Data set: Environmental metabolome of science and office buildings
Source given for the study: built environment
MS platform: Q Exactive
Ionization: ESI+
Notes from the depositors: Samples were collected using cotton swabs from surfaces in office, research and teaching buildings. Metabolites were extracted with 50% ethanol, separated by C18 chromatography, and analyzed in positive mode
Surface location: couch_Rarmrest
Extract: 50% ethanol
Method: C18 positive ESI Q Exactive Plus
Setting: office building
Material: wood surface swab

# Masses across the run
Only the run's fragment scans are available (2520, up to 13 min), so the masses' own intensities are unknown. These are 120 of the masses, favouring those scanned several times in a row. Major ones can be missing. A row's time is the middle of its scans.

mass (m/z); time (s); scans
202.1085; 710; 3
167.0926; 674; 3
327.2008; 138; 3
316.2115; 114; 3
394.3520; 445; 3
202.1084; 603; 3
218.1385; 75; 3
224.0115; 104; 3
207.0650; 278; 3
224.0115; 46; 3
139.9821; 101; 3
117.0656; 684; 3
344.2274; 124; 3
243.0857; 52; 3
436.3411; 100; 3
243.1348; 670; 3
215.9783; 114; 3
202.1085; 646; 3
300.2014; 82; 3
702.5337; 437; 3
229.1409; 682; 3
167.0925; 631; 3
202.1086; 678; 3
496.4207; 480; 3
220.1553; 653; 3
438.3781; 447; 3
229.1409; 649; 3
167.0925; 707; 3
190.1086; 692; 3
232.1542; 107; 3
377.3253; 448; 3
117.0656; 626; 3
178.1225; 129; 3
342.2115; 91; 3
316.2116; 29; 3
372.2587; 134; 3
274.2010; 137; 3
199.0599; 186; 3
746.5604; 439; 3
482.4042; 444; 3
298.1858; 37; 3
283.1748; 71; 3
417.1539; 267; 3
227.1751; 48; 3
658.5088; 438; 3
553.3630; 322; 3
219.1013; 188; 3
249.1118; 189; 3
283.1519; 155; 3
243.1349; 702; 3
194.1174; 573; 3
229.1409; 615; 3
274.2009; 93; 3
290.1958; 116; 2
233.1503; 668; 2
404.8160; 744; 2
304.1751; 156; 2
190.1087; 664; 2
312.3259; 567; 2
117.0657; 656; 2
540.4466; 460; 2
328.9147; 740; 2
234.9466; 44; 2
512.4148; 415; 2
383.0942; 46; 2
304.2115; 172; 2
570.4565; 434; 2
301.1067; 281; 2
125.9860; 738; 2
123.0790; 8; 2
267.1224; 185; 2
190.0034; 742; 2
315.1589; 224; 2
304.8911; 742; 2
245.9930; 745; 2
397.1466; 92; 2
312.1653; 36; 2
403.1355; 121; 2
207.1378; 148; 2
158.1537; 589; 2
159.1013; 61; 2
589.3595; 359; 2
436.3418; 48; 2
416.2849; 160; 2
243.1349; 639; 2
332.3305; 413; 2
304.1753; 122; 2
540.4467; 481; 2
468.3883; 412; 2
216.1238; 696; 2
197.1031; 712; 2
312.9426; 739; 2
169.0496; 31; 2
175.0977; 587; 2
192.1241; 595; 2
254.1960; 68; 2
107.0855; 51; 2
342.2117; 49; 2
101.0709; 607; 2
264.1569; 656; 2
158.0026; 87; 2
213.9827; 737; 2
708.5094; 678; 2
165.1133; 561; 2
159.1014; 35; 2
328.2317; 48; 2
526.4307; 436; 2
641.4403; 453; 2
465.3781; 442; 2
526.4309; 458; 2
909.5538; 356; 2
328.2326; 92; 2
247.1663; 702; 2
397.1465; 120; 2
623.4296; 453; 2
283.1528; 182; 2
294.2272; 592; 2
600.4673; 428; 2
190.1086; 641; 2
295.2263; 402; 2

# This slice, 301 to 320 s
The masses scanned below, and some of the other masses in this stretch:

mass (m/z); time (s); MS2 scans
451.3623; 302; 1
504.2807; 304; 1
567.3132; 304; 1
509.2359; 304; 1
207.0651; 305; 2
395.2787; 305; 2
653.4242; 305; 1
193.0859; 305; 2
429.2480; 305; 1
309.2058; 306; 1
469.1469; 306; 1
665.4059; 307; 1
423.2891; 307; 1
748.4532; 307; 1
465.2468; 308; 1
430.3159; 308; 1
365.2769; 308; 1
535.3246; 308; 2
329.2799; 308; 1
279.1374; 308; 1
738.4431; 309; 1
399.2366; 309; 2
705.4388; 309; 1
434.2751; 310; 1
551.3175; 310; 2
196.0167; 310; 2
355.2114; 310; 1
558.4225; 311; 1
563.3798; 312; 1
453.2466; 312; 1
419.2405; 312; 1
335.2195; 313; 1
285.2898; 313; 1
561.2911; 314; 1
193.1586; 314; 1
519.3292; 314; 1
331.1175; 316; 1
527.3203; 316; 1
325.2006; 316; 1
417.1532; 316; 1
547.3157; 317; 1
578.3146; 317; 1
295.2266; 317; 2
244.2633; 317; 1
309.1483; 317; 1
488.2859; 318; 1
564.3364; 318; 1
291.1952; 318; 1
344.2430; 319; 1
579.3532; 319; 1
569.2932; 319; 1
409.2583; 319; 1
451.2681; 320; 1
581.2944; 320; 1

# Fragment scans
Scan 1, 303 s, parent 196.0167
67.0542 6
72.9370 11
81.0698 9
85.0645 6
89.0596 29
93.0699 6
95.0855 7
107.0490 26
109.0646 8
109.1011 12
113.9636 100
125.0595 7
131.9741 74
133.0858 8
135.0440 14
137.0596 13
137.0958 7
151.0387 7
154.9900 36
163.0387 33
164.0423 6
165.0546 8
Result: Likely iron adduct ion: FeC6H10N3O+.

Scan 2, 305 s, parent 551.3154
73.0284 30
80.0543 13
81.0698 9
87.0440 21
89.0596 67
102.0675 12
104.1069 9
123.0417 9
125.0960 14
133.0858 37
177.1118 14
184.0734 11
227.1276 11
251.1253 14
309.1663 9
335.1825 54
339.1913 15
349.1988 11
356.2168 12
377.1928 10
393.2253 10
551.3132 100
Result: Low-mass fragments fit 133.0858 C6H13O3+, 125.0960 C8H13O+, 104.1069 C5H14NO+, 89.0596 C4H9O2+, 87.0440 C4H7O2+, 81.0698 C6H9+, 73.0284 C3H5O2+. Possible markers: 133.0858 (polyethylene glycol unit), 89.0596 (polyethylene glycol unit).

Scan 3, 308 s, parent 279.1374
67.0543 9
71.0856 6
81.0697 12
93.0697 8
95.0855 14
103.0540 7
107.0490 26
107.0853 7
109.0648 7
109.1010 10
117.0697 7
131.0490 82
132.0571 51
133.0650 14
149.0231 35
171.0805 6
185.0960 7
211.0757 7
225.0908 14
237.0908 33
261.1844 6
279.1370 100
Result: Best ion formula, uncertain: C19H19O2+.
Peaks: 67.0543 C5H7+; 71.0856 C5H11+; 81.0697 C6H9+ (loss of C13H10O2); 93.0697 C7H9+ (loss of C12H10O2); 95.0855 C7H11+ (loss of C12H8O2); 103.0540 C8H7+ (loss of C11H12O2); 107.0490 C7H7O+ (loss of C12H12O); 107.0853 C8H11+ (loss of C11H8O2); 109.0648 C7H9O+ (loss of C12H10O); 109.1010 C8H13+ (loss of C11H6O2); 117.0697 C9H9+ (loss of C10H10O2); 131.0490 C9H7O+ (loss of C10H12O); 132.0571 C9H8O+•; 133.0650 C9H9O+ (loss of C10H10O); 171.0805 C12H11O+ (loss of C7H8O); 185.0960 C13H13O+ (loss of C6H6O); 211.0757 C14H11O2+ (loss of C5H8); 225.0908 C15H13O2+ (loss of C4H6); 237.0908 C16H13O2+ (loss of C3H6); 279.1370 C19H19O2+ (precursor)

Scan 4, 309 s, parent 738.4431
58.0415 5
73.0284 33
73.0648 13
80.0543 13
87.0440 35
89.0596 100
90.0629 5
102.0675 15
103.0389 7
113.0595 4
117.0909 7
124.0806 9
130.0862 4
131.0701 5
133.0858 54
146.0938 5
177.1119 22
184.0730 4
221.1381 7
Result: Low-mass fragments fit 133.0858 C6H13O3+, 131.0701 C6H11O3+, 117.0909 C6H13O2+, 103.0389 C4H7O3+, 89.0596 C4H9O2+, 87.0440 C4H7O2+, 73.0648 C4H9O+, 73.0284 C3H5O2+. Possible markers: 133.0858 (polyethylene glycol unit), 89.0596 (polyethylene glycol unit). Tentative formulas, best first: C39H64NO12+, score 0.17.

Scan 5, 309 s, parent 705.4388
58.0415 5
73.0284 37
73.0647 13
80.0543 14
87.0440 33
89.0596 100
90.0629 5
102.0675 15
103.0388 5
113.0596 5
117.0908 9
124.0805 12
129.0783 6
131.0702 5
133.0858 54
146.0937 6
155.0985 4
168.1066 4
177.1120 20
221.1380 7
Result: Low-mass fragments fit 133.0858 C6H13O3+, 131.0702 C6H11O3+, 117.0908 C6H13O2+, 113.0596 C6H9O2+, 89.0596 C4H9O2+, 87.0440 C4H7O2+, 73.0647 C4H9O+, 73.0284 C3H5O2+. Possible markers: 133.0858 (polyethylene glycol unit), 89.0596 (polyethylene glycol unit).

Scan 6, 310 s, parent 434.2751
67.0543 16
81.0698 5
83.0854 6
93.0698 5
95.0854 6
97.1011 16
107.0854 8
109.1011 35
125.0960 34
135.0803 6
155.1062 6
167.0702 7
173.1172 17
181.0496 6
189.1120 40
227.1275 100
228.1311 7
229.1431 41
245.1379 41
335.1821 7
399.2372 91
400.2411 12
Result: Likely formula C21H36O8 ([M+NH4]+, ion C21H40NO8+).
Peaks: 67.0543 C5H7+; 81.0698 C6H9+; 83.0854 C6H11+; 93.0698 C7H9+; 95.0854 C7H11+; 97.1011 C7H13+; 107.0854 C8H11+; 109.1011 C8H13+; 125.0960 C8H13O+; 135.0803 C9H11O+; 155.1062 C9H15O2+; 167.0702 C9H11O3+; 173.1172 C9H17O3+; 181.0496 C9H9O4+; 189.1120 C9H17O4+; 227.1275 C12H19O4+; 229.1431 C12H21O4+; 245.1379 C12H21O5+ (loss of C9H19NO3); 399.2372 C21H35O7+ (loss of H2O + NH3)

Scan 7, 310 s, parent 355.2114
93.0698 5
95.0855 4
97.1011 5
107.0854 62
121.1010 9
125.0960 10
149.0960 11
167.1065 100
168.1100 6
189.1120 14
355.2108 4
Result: Likely formula C19H30O6 ([M+H]+, ion C19H31O6+).
Peaks: 93.0698 C7H9+; 95.0855 C7H11+; 97.1011 C7H13+; 107.0854 C8H11+; 121.1010 C9H13+; 125.0960 C8H13O+; 149.0960 C10H13O+; 167.1065 C10H15O2+ (loss of C9H16O4); 189.1120 C9H17O4+ (loss of C10H14O2); 355.2108 C19H31O6+ (precursor)

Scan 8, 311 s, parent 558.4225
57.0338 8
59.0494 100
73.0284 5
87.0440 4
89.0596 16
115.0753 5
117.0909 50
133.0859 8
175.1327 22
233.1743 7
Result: [M+NH4]+ of C27H56O10, probably PPG (9), CC(O)COC(C)COC(C)COC(C)COC(C)COC(C)COC(C)COC(C)COC(C)CO. Class: Organooxygen compounds.
Ranked candidates for C27H56O10 [M+NH4]+: PPG (9), CC(O)COC(C)COC(C)COC(C)COC(C)COC(C)COC(C)COC(C)COC(C)CO 0.88; other 0.12
Peaks: 57.0338 C3H5O+; 59.0494 C3H7O+; 73.0284 C3H5O2+; 87.0440 C4H7O2+; 89.0596 C4H9O2+; 115.0753 C6H11O2+; 117.0909 C6H13O2+; 133.0859 C6H13O3+; 175.1327 C9H19O3+; 233.1743 C12H25O4+

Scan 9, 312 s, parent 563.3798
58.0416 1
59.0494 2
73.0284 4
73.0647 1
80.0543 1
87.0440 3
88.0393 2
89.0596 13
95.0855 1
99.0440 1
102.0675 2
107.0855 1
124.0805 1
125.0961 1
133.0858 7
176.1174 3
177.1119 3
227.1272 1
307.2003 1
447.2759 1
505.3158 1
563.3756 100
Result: Appears at about the same time as scan 8, and together they fit one molecule, C27H56O10, as [M+NH4]+ there and [M+Na]+ here. Without that clue: Low-mass fragments fit 133.0858 C6H13O3+, 125.0961 C8H13O+, 107.0855 C8H11+, 99.0440 C5H7O2+, 95.0855 C7H11+, 89.0596 C4H9O2+, 88.0393 C3H6NO2+, 87.0440 C4H7O2+, 73.0647 C4H9O+, 73.0284 C3H5O2+, 59.0494 C3H7O+. Possible markers: 133.0858 (polyethylene glycol unit), 89.0596 (polyethylene glycol unit). Tentative formulas, best first: C30H51N4O6+, score 0.18.

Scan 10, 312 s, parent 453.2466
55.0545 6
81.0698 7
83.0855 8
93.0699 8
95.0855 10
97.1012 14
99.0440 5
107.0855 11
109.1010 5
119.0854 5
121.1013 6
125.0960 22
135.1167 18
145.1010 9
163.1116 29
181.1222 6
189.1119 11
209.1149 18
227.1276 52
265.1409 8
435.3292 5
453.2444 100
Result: The ion at 227.1276 would be the monomer if this is a proton-bound dimer. Low-mass fragments fit 163.1116 C11H15O+, 145.1010 C11H13+, 135.1167 C10H15+, 125.0960 C8H13O+, 121.1013 C9H13+, 119.0854 C9H11+, 109.1010 C8H13+, 107.0855 C8H11+, 99.0440 C5H7O2+, 97.1012 C7H13+, 95.0855 C7H11+, 93.0699 C7H9+, 83.0855 C6H11+, 81.0698 C6H9+, 55.0545 C4H7+. Tentative formulas, best first: C24H37O8+, score 0.13.

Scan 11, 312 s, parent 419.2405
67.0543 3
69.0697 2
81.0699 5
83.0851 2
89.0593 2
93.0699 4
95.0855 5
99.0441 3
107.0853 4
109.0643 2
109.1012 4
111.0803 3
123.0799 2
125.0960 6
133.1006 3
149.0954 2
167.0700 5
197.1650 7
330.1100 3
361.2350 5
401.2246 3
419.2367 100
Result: Low-mass fragments fit 133.1006 C10H13+, 125.0960 C8H13O+, 123.0799 C8H11O+, 111.0803 C7H11O+, 109.1012 C8H13+, 109.0643 C7H9O+, 107.0853 C8H11+, 99.0441 C5H7O2+, 95.0855 C7H11+, 93.0699 C7H9+, 89.0593 C4H9O2+, 83.0851 C6H11+, 81.0699 C6H9+, 69.0697 C5H9+, 67.0543 C5H7+. Possible markers: 89.0593 (polyethylene glycol unit).

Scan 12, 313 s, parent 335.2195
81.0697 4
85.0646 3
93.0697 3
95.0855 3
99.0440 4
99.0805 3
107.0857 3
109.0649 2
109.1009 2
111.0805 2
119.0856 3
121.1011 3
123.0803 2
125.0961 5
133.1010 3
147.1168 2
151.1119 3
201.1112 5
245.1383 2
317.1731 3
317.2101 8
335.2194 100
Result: Best ion formula, uncertain: C18H32NaO4+.
Peaks: 81.0697 C6H9+; 85.0646 C5H9O+; 93.0697 C7H9+; 95.0855 C7H11+; 99.0440 C5H7O2+; 99.0805 C6H11O+; 107.0857 C8H11+; 109.0649 C7H9O+; 109.1009 C8H13+; 111.0805 C7H11O+; 119.0856 C9H11+; 121.1011 C9H13+; 123.0803 C8H11O+; 125.0961 C8H13O+; 133.1010 C10H13+; 147.1168 C11H15+; 151.1119 C10H15O+ (loss of C8H17NaO3); 201.1112 C10H17O4+ (loss of C8H15Na); 335.2194 C18H32NaO4+ (precursor)

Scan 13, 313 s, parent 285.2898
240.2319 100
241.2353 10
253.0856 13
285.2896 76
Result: [M+H]+ of C17H36N2O; probably N-[3-(Dimethylamino)propyl]dodecanamide, CCCCCCCCCCCC(=O)NCCCN(C)C or a near isomer.
Peaks: 240.2319 C15H30NO+ (loss of C2H7N); 285.2896 C17H37N2O+ (precursor)

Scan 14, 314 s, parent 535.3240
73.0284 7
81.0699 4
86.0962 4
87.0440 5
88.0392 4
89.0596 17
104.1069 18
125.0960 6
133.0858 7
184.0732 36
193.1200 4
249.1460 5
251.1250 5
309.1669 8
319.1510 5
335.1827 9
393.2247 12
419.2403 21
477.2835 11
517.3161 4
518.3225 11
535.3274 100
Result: Low-mass fragments fit 133.0858 C6H13O3+, 125.0960 C8H13O+, 104.1069 C5H14NO+, 89.0596 C4H9O2+, 88.0392 C3H6NO2+, 87.0440 C4H7O2+, 86.0962 C5H12N+, 81.0699 C6H9+, 73.0284 C3H5O2+. Possible markers: 133.0858 (polyethylene glycol unit), 104.1069 (choline), 89.0596 (polyethylene glycol unit).

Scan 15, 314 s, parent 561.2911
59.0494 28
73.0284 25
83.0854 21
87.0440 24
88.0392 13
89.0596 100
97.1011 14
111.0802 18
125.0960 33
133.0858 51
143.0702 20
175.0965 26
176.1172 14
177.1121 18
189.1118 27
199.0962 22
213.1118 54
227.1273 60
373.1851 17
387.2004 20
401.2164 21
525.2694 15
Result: Best ion formula, uncertain: C27H45O12+.
Peaks: 59.0494 C3H7O+; 73.0284 C3H5O2+; 83.0854 C6H11+; 87.0440 C4H7O2+; 89.0596 C4H9O2+; 97.1011 C7H13+; 111.0802 C7H11O+; 125.0960 C8H13O+; 133.0858 C6H13O3+; 143.0702 C7H11O3+; 175.0965 C8H15O4+; 177.1121 C8H17O4+; 189.1118 C9H17O4+; 199.0962 C10H15O4+; 213.1118 C11H17O4+; 227.1273 C12H19O4+; 373.1851 C18H29O8+ (loss of C9H16O4); 387.2004 C19H31O8+ (loss of C8H14O4); 401.2164 C20H33O8+ (loss of C7H12O4); 525.2694 C27H41O10+ (loss of 2 H2O)

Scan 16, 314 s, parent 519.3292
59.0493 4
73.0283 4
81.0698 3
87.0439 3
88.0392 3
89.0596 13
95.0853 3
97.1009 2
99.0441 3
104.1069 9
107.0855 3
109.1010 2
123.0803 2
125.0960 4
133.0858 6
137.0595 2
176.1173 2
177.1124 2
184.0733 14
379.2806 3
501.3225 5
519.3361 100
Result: Low-mass fragments fit 137.0595 C8H9O2+, 133.0858 C6H13O3+, 125.0960 C8H13O+, 123.0803 C8H11O+, 109.1010 C8H13+, 107.0855 C8H11+, 104.1069 C5H14NO+, 99.0441 C5H7O2+, 97.1009 C7H13+, 95.0853 C7H11+, 89.0596 C4H9O2+, 88.0392 C3H6NO2+, 87.0439 C4H7O2+, 81.0698 C6H9+, 73.0283 C3H5O2+, 59.0493 C3H7O+. Possible markers: 133.0858 (polyethylene glycol unit), 104.1069 (choline), 89.0596 (polyethylene glycol unit).

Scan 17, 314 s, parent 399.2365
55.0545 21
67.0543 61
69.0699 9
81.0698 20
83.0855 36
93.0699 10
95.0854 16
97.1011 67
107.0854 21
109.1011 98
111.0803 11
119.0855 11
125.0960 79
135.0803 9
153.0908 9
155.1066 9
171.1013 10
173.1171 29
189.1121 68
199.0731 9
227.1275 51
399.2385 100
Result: Appears at about the same time as scan 6, and the two masses fit one molecule, C21H36O8, as [M+NH4]+ there and [M+H-H2O]+ here. So this ion is probably C21H35O7+.
Peaks: 55.0545 C4H7+; 67.0543 C5H7+; 69.0699 C5H9+; 81.0698 C6H9+; 83.0855 C6H11+; 93.0699 C7H9+; 95.0854 C7H11+; 97.1011 C7H13+; 107.0854 C8H11+; 109.1011 C8H13+; 111.0803 C7H11O+; 119.0855 C9H11+; 125.0960 C8H13O+; 135.0803 C9H11O+; 153.0908 C9H13O2+; 155.1066 C9H15O2+; 171.1013 C9H15O3+; 173.1171 C9H17O3+; 189.1121 C9H17O4+; 227.1275 C12H19O4+ (loss of C9H16O3); 399.2385 C21H35O7+ (precursor)

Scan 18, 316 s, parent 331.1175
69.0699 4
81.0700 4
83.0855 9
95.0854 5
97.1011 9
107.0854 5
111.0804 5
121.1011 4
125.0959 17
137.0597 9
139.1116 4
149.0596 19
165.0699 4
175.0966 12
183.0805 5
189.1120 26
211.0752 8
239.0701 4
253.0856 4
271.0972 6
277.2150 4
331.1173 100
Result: Likely formula C18H18O6 ([M+H]+, ion C18H19O6+). This scan alone may not settle the call.
Ranked candidates for C18H18O6 [M+H]+: COc1cc(C(C=O)=Cc2cc(OC)c(O)c(OC)c2)ccc1O (in silico) 0.07; Dehydrodiveratraldehyde, COc1cc(C=O)cc(-c2cc(C=O)cc(OC)c2OC)c1OC 0.03; other 0.90
Peaks: 69.0699 C5H9+; 81.0700 C6H9+; 83.0855 C6H11+; 95.0854 C7H11+; 97.1011 C7H13+; 107.0854 C8H11+; 111.0804 C7H11O+; 121.1011 C9H13+; 125.0959 C8H13O+; 137.0597 C8H9O2+ (loss of C10H10O4); 149.0596 C9H9O2+ (loss of C9H10O4); 165.0699 C13H9+ (loss of C5H10O6); 183.0805 C13H11O+ (loss of C5H8O5); 211.0752 C14H11O2+ (loss of C4H8O4); 239.0701 C15H11O3+ (loss of C3H8O3); 253.0856 C16H13O3+ (loss of C2H6O3); 331.1173 C18H19O6+ (precursor)

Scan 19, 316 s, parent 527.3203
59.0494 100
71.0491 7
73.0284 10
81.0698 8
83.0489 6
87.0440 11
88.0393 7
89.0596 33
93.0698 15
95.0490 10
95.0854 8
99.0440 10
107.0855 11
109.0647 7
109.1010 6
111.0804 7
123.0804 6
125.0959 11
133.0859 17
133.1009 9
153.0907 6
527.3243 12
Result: Best ion formula, uncertain: C28H47O9+.
Peaks: 59.0494 C3H7O+; 71.0491 C4H7O+; 73.0284 C3H5O2+; 81.0698 C6H9+; 83.0489 C5H7O+; 87.0440 C4H7O2+; 89.0596 C4H9O2+; 93.0698 C7H9+; 95.0490 C6H7O+; 95.0854 C7H11+; 99.0440 C5H7O2+; 107.0855 C8H11+; 109.0647 C7H9O+; 109.1010 C8H13+; 111.0804 C7H11O+; 123.0804 C8H11O+; 125.0959 C8H13O+; 133.0859 C6H13O3+; 133.1009 C10H13+; 153.0907 C9H13O2+; 527.3243 C28H47O9+ (precursor)

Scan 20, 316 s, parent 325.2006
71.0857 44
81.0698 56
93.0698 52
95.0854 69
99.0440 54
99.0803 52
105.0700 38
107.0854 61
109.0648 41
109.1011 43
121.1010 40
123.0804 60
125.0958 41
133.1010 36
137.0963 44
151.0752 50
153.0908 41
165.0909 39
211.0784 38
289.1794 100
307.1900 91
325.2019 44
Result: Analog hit: FA 18:3;O2 | [M+H-H2O]+ | delta +31.9898 | +O2. That gives C18H29O5+. Treat the relationship as a lead only.
Peaks: 81.0698 C6H9+; 93.0698 C7H9+; 95.0854 C7H11+; 99.0440 C5H7O2+; 105.0700 C8H9+; 107.0854 C8H11+; 109.0648 C7H9O+; 109.1011 C8H13+; 121.1010 C9H13+; 123.0804 C8H11O+; 125.0958 C8H13O+; 133.1010 C10H13+ (loss of C8H16O5); 137.0963 C9H13O+ (loss of C9H16O4); 151.0752 C9H11O2+ (loss of C9H18O3); 153.0908 C9H13O2+ (loss of C9H16O3); 165.0909 C10H13O2+ (loss of C8H16O3); 307.1900 C18H27O4+ (loss of H2O); 325.2019 C18H29O5+ (precursor)

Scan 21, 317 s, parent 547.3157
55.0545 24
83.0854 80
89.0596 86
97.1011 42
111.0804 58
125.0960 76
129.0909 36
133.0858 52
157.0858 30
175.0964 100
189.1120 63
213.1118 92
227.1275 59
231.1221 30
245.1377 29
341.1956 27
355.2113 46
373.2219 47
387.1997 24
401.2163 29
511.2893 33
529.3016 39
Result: Low-mass fragments fit 157.0858 C8H13O3+, 133.0858 C6H13O3+, 129.0909 C7H13O2+, 125.0960 C8H13O+, 111.0804 C7H11O+, 97.1011 C7H13+, 89.0596 C4H9O2+, 83.0854 C6H11+, 55.0545 C4H7+. Possible markers: 133.0858 (polyethylene glycol unit), 89.0596 (polyethylene glycol unit).

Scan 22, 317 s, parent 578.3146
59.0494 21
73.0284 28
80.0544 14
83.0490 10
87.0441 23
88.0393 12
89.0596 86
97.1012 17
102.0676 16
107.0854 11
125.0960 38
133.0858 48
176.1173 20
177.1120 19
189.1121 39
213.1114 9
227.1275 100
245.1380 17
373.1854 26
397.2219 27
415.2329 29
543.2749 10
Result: Best ion formula, uncertain: C27H48NO12+. This scan alone may not settle the call.
Peaks: 59.0494 C3H7O+; 73.0284 C3H5O2+; 83.0490 C5H7O+; 87.0441 C4H7O2+; 89.0596 C4H9O2+; 97.1012 C7H13+; 107.0854 C8H11+; 125.0960 C8H13O+; 133.0858 C6H13O3+; 177.1120 C8H17O4+; 189.1121 C9H17O4+; 213.1114 C11H17O4+; 227.1275 C12H19O4+; 245.1380 C12H21O5+; 373.1854 C18H29O8+; 397.2219 C21H33O7+ (loss of C6H15NO5); 415.2329 C21H35O8+ (loss of C6H13NO4)

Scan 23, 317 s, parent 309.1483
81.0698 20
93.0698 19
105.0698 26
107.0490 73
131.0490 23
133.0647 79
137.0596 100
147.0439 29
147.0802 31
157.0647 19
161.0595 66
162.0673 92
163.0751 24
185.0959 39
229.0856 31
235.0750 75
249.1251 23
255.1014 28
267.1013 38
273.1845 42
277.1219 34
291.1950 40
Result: Mass differences fit CH4O to 277.1219, C3H6 to 267.1013. Tentative formulas, best first: C20H21O3+, score 0.73. If C20H21O3+: fragment formulas: 277.1219 C19H17O2+, 267.1013 C17H15O3+, 255.1014 C16H15O3+, 235.0750 C16H11O2+, 229.0856 C14H13O3+, 185.0959 C13H13O+, 163.0751 C10H11O2+, 161.0595 C10H9O2+, 157.0647 C11H9O+, 147.0802 C10H11O+, 147.0439 C9H7O2+, 137.0596 C8H9O2+, 133.0647 C9H9O+, 131.0490 C9H7O+, 107.0490 C7H7O+, 105.0698 C8H9+, 93.0698 C7H9+, 81.0698 C6H9+.

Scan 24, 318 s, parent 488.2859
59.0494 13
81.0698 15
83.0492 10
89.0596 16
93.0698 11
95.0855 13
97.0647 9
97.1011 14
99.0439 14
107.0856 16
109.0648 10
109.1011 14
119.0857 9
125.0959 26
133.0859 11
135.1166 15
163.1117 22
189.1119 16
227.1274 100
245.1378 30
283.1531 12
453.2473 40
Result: Best ion formula, uncertain: C24H42NO9+. This ion alone may not settle the call.
Peaks: 59.0494 C3H7O+; 81.0698 C6H9+; 83.0492 C5H7O+; 89.0596 C4H9O2+; 93.0698 C7H9+; 95.0855 C7H11+; 97.0647 C6H9O+; 97.1011 C7H13+; 99.0439 C5H7O2+; 107.0856 C8H11+; 109.0648 C7H9O+; 109.1011 C8H13+; 119.0857 C9H11+; 125.0959 C8H13O+; 133.0859 C6H13O3+; 135.1166 C10H15+; 163.1117 C11H15O+; 189.1119 C9H17O4+; 227.1274 C12H19O4+; 245.1378 C12H21O5+; 283.1531 C15H23O5+; 453.2473 C24H37O8+ (loss of H2O + NH3)

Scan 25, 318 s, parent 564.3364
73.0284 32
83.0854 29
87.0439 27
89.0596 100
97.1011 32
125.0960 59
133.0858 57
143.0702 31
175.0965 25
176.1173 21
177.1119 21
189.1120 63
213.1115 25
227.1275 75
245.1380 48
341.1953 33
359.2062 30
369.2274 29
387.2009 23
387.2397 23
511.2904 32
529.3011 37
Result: Best ion formula, uncertain: C27H50NO11+.
Peaks: 73.0284 C3H5O2+; 83.0854 C6H11+; 87.0439 C4H7O2+; 89.0596 C4H9O2+; 97.1011 C7H13+; 125.0960 C8H13O+; 133.0858 C6H13O3+; 143.0702 C7H11O3+; 175.0965 C8H15O4+; 177.1119 C8H17O4+; 189.1120 C9H17O4+; 213.1115 C11H17O4+; 227.1275 C12H19O4+; 245.1380 C12H21O5+; 341.1953 C18H29O6+; 359.2062 C18H31O7+; 369.2274 C20H33O6+ (loss of C7H17NO5); 387.2009 C19H31O8+ (loss of C8H19NO3); 511.2904 C27H43O9+ (loss of 2 H2O + NH3); 529.3011 C27H45O10+ (loss of H2O + NH3)

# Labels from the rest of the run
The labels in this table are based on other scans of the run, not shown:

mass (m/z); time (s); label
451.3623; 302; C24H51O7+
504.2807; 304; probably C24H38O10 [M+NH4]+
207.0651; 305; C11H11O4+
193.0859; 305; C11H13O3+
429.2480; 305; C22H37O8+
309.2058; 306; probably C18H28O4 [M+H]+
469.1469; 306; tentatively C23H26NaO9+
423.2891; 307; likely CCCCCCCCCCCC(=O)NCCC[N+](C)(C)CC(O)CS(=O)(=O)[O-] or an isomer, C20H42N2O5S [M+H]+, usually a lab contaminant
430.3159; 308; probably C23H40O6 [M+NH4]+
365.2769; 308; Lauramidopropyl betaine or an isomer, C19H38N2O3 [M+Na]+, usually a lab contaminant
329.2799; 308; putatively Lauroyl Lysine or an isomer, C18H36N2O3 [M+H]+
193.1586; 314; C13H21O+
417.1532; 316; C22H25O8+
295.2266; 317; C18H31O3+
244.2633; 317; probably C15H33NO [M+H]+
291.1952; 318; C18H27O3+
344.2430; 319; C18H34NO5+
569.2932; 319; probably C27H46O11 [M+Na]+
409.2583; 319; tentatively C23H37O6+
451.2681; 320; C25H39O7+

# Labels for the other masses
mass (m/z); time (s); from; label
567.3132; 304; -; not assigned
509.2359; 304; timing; probably [M+Na]+ of the molecule that gives 504.2807 (C24H38O10)
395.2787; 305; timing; probably [M+H-H2O]+ of the molecule that gives 430.3159 (C23H40O6)
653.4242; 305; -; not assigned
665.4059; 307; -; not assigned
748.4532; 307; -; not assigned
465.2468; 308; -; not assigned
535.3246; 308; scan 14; not assigned
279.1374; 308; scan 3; tentatively C19H19O2+
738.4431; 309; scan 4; not assigned
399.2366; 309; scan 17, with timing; probably [M+H-H2O]+ of the molecule that gives 434.2751 (C21H36O8)
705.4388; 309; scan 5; not assigned
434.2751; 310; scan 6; probably C21H36O8 [M+NH4]+
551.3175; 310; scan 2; not assigned
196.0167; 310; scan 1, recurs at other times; probably an iron adduct ion (perhaps background, or a peak's tail)
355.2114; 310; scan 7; probably C19H30O6 [M+H]+
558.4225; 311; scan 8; likely PPG (9), C27H56O10 [M+NH4]+, usually a lab contaminant
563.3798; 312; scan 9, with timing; probably [M+Na]+ of the molecule that gives 558.4225 (likely PPG (9)), usually a lab contaminant
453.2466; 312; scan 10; not assigned
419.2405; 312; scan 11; not assigned
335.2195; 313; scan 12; tentatively C18H32NaO4+
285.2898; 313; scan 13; likely N-[3-(Dimethylamino)propyl]dodecanamide or an isomer, C17H36N2O [M+H]+, usually a lab contaminant
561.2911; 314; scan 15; tentatively C27H45O12+
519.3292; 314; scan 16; not assigned
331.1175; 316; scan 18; probably C18H18O6 [M+H]+
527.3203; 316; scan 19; tentatively C28H47O9+
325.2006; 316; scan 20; C18H29O5+
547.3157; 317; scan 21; not assigned
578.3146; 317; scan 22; tentatively C27H48NO12+
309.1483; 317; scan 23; not assigned
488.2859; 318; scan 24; tentatively C24H42NO9+
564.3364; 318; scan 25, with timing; probably [M+NH4]+ of the molecule that gives 569.2932 (C27H46O11)
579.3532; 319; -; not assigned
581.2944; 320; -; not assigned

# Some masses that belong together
- At 304 s, 2 masses probably come from one molecule, C24H38O10: 504.2807 [M+NH4]+ and 509.2359 [M+Na]+.
- At 308 s, 2 masses probably come from one molecule, C23H40O6: 430.3159 [M+NH4]+ and 395.2787 [M+H-H2O]+.
- At 310 s, 2 masses probably come from one molecule, C21H36O8: 434.2751 [M+NH4]+ and 399.2366 [M+H-H2O]+.
- At 311 s, 2 masses probably come from one molecule, likely PPG (9) (C27H56O10), usually a lab contaminant: 558.4225 [M+NH4]+ and 563.3798 [M+Na]+.
- At 319 s, 2 masses probably come from one molecule, C27H46O11: 569.2932 [M+Na]+ and 564.3364 [M+NH4]+.